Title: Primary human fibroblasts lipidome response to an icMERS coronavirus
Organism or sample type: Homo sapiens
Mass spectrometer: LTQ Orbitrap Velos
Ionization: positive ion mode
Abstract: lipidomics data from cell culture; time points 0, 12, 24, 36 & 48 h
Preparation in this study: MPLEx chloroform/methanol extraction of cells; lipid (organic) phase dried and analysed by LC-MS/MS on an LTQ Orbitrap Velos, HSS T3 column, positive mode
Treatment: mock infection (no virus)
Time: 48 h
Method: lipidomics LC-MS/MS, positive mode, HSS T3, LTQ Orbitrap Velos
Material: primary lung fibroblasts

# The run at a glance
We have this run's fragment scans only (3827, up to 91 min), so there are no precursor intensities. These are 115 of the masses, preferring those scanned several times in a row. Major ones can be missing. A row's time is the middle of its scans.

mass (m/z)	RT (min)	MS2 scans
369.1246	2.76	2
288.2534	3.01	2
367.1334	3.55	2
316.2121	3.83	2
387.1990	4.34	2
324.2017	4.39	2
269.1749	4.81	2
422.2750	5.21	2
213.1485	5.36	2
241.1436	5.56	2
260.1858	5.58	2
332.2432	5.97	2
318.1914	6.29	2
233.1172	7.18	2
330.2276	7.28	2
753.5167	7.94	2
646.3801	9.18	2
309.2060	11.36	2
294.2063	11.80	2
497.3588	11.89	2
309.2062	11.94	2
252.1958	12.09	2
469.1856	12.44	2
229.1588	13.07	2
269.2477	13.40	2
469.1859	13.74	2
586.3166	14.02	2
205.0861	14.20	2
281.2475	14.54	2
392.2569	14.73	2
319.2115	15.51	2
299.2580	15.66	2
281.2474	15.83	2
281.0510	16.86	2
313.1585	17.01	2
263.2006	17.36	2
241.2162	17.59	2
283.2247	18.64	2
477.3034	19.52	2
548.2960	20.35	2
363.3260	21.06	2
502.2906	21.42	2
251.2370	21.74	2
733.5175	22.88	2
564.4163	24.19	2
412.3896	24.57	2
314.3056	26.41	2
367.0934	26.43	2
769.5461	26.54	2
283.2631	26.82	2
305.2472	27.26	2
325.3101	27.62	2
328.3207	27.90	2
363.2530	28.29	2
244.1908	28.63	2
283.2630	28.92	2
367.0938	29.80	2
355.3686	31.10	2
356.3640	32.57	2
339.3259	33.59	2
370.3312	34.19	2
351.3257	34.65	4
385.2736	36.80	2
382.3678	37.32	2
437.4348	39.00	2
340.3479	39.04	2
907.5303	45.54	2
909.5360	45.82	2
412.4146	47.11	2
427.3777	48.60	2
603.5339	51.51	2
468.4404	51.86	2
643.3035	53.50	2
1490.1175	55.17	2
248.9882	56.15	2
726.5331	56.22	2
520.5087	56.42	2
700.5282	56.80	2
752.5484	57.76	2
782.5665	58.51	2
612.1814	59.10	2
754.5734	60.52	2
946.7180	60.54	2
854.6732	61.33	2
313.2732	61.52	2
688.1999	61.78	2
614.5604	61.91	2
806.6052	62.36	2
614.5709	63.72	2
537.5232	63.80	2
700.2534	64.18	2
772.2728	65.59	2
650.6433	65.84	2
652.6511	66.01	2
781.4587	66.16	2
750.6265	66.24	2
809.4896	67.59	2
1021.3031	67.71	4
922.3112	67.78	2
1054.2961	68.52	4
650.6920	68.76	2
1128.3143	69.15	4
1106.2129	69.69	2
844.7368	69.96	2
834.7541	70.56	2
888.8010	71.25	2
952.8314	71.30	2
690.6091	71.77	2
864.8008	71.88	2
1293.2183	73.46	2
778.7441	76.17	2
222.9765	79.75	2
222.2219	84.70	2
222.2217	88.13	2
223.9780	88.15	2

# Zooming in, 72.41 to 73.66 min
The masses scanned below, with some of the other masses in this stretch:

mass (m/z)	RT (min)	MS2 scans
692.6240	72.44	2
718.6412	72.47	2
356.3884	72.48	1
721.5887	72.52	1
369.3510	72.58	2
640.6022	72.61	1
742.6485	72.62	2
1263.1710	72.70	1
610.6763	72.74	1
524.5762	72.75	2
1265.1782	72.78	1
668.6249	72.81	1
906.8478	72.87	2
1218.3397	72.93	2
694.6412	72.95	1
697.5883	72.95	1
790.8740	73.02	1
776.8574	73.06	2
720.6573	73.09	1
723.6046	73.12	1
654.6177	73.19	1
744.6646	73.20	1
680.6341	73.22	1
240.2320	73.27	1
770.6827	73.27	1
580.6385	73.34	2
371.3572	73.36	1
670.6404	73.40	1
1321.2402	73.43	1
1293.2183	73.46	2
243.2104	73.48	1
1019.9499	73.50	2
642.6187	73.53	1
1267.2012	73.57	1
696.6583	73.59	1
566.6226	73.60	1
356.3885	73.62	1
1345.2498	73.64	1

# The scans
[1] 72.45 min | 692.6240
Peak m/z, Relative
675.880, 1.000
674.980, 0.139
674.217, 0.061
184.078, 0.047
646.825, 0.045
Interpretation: Likely inorganic or metal-containing ion.

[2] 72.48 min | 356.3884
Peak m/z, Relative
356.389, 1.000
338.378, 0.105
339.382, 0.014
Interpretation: Ion formula C23H50NO+; adduct and structure open.
Assigned peaks: 338.378: C23H48N+ (H2O lost); 356.389: precursor
Chance of each structure for C23H49NO [M+H]+: 18-(pentylamino)octadecan-7-ol, CCCCCCC(O)CCCCCCCCCCCNCCCCC (0.11); 22-(methylamino)docosan-1-ol, CNCCCCCCCCCCCCCCCCCCCCCCO (0.08); not listed (0.81)

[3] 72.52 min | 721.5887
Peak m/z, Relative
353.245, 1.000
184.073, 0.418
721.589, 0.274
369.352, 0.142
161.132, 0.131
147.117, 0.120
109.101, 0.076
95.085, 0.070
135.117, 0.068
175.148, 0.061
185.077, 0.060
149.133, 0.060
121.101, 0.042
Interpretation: Fragments with one fitting formula: 161.132 C12H17+, 149.133 C11H17+, 147.117 C11H15+, 135.117 C10H15+, 109.101 C8H13+, 95.085 C7H11+. Candidate ion formulas, none certain: C44H82O5P+ 0.26. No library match.

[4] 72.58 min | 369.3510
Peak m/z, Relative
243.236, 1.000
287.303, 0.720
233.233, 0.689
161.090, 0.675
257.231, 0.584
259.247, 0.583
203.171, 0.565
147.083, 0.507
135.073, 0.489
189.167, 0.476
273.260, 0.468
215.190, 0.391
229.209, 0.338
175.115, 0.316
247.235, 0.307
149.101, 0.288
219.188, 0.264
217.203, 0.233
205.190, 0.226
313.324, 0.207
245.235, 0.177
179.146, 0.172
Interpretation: Ion formula C27H45+; adduct and structure open. This scan alone may not settle the call. Much of the strong signal is not assigned to this ion.

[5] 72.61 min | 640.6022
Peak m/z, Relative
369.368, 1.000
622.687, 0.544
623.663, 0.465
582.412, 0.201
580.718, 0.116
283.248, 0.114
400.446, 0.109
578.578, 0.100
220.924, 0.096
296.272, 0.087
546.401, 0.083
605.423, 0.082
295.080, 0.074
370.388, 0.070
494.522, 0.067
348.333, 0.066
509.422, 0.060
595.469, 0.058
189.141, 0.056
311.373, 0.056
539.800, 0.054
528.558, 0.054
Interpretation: Tentative composition C43H78NO2+. This scan alone may not settle the call. Much of the strong signal is not assigned to this ion.

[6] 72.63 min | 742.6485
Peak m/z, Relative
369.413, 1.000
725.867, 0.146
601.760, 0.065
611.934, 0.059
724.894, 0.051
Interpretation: Tentative composition C51H84NO2+. This scan alone may not settle the call. Much of the strong signal is not assigned to this ion.

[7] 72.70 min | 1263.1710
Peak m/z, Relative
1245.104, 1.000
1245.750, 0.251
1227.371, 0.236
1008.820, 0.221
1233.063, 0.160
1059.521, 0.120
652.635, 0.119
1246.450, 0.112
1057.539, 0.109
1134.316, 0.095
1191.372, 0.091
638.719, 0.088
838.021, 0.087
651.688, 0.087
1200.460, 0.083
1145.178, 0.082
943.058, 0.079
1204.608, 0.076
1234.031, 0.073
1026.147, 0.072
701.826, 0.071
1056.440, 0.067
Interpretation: Tentative composition C86H152NO4+. This ion alone may not settle the call.

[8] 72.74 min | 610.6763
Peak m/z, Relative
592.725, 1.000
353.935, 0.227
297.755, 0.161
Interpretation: Likely inorganic or metal-containing ion.

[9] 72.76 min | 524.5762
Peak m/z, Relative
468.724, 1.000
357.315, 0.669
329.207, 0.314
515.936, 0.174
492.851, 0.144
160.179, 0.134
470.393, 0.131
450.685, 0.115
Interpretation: Ion formula C35H74NO+; adduct and structure open. This scan alone may not settle the call.

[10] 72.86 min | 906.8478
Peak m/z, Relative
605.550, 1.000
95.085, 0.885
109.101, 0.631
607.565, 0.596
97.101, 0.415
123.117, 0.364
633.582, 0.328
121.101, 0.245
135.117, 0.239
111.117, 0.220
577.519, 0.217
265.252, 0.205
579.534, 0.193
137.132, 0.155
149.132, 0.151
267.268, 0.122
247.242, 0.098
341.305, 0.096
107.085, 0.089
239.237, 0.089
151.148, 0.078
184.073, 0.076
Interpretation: triacylglycerol; TG 54:1; C57H108O6; [M+NH4]+.
Assigned peaks: 95.085: C7H11+; 97.101: C7H13+; 107.085: C8H11+; 109.101: C8H13+; 111.117: C8H15+; 121.101: C9H13+; 123.117: C9H15+; 135.117: C10H15+; 137.132: C10H17+; 149.132: C11H17+; 151.148: C11H19+; 239.237: C16H31O+; 247.242: C18H31+; 265.252: C18H33O+; 267.268: C18H35O+; 341.305: C21H41O3+; 577.519: C37H69O4+; 579.534: C37H71O4+; 605.550: C39H73O4+; 607.565: C39H75O4+; 633.582: C41H77O4+

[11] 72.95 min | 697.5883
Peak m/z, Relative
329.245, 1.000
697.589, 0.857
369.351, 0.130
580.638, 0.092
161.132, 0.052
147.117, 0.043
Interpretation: Ion C47H78NaO2+, likely [M+Na]+ of C47H78O2; structure open. Class: Steroids and steroid derivatives.
Assigned peaks: 147.117: C11H15+; 161.132: C12H17+; 329.245: C20H34NaO2+; 369.351: C27H45+; 697.589: precursor

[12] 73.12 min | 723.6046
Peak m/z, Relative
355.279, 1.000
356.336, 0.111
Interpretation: Tentative composition C49H80NaO2+. This scan alone may not settle the call. Much of the strong signal is not assigned to this ion.

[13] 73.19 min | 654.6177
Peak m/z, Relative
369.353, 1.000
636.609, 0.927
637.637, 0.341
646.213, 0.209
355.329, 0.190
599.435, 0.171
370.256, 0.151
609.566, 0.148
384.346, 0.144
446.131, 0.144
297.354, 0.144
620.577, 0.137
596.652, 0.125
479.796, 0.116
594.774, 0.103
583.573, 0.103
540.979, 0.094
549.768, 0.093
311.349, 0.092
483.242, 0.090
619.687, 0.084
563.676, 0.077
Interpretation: Tentative composition C44H80NO2+.

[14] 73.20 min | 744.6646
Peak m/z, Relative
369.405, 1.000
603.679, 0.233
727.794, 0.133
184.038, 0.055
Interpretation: Ion formula C51H86NO2+; adduct and structure open. This scan alone may not settle the call. Much of the strong signal is not assigned to this ion.

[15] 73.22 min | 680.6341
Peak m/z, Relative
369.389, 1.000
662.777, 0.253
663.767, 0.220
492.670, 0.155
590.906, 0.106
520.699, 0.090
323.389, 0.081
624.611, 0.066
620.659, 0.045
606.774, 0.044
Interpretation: Likely inorganic or metal-containing ion.

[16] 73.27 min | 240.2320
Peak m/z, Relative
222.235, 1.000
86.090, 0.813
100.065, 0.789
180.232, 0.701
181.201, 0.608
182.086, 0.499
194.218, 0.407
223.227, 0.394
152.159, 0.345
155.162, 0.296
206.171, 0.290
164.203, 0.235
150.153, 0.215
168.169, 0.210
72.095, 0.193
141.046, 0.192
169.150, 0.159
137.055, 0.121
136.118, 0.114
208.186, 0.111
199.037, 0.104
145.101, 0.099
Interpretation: Tentative composition C15H30NO+. Much of the strong signal is not assigned to this ion.

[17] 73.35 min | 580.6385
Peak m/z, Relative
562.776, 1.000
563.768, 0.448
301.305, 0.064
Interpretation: Tentative composition C39H82NO+.

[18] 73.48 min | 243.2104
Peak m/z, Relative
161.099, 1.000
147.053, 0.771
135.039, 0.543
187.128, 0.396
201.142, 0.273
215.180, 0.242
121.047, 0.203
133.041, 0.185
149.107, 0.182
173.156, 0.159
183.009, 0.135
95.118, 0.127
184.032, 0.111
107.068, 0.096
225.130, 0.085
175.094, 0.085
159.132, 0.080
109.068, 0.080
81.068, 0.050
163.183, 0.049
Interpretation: Ion formula C18H27+; adduct and structure open. This scan alone may not settle the call. Much of the strong signal is not assigned to this ion.

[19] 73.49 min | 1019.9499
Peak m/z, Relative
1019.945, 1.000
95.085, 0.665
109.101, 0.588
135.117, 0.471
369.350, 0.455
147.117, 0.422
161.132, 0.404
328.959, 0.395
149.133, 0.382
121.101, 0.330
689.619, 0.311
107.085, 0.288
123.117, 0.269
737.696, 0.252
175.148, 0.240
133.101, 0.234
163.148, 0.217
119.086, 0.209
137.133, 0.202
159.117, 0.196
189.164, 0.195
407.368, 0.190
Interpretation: Fragments with one fitting formula: 163.148 C12H19+, 161.132 C12H17+, 159.117 C12H15+, 149.133 C11H17+, 147.117 C11H15+, 137.133 C10H17+, 135.117 C10H15+, 133.101 C10H13+, 123.117 C9H15+, 121.101 C9H13+, 119.086 C9H11+, 109.101 C8H13+, 107.085 C8H11+, 95.085 C7H11+. No confident formula. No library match.

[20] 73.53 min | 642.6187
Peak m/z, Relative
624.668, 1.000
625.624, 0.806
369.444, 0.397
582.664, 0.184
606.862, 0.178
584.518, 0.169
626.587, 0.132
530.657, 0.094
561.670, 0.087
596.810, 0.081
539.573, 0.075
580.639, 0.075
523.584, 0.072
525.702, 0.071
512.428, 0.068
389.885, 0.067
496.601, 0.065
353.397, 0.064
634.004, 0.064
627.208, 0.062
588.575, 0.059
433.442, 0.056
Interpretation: Tentative composition C43H80NO2+.

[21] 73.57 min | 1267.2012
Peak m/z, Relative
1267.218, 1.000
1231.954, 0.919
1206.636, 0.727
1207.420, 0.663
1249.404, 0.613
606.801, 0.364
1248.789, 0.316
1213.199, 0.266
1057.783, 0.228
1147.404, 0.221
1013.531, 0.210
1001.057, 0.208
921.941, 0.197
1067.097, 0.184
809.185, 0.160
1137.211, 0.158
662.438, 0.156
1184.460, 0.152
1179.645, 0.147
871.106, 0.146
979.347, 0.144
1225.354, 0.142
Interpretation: Tentative composition C86H156NO4+. This ion alone may not settle the call. Much of the strong signal is not assigned to this ion.

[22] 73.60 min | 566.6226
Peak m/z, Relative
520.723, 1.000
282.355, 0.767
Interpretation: Ion formula C38H80NO+; adduct and structure open. This scan alone may not settle the call.

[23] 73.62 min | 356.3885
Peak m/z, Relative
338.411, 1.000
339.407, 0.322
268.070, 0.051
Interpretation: Tentative composition C23H50NO+. This scan alone may not settle the call. Much of the strong signal is not assigned to this ion.

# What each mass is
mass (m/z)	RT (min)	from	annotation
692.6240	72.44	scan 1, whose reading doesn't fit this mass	unknown
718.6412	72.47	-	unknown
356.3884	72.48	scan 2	C23H50NO+
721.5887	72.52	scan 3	unknown
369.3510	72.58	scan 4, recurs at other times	probably C27H45+ (the spectrum may be mixed) (perhaps background, or a peak's tail)
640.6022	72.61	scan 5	tentatively C43H78NO2+ (the spectrum may be mixed)
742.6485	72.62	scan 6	tentatively C51H84NO2+ (the spectrum may be mixed)
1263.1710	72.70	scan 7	tentatively C86H152NO4+
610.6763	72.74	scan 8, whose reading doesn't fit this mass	unknown
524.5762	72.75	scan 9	probably C35H74NO+
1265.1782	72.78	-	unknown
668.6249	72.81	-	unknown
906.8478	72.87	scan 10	TG 54:1, C57H108O6 [M+NH4]+
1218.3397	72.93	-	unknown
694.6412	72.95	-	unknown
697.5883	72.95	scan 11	probably C47H78O2 [M+Na]+
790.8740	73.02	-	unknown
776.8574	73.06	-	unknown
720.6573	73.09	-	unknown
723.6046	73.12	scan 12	tentatively C49H80NaO2+ (the spectrum may be mixed)
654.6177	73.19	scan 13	tentatively C44H80NO2+
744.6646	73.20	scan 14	probably C51H86NO2+ (the spectrum may be mixed)
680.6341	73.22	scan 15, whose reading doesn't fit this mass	unknown
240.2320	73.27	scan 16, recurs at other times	tentatively C15H30NO+ (the spectrum may be mixed) (perhaps background, or a peak's tail)
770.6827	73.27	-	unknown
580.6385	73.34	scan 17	tentatively C39H82NO+
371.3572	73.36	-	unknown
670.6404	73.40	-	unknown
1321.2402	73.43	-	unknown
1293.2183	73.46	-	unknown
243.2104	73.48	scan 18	probably C18H27+ (the spectrum may be mixed)
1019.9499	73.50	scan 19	unknown
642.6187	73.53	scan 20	tentatively C43H80NO2+
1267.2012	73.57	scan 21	tentatively C86H156NO4+ (the spectrum may be mixed)
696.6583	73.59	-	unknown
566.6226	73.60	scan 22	probably C38H80NO+
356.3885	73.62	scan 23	tentatively C23H50NO+ (the spectrum may be mixed)
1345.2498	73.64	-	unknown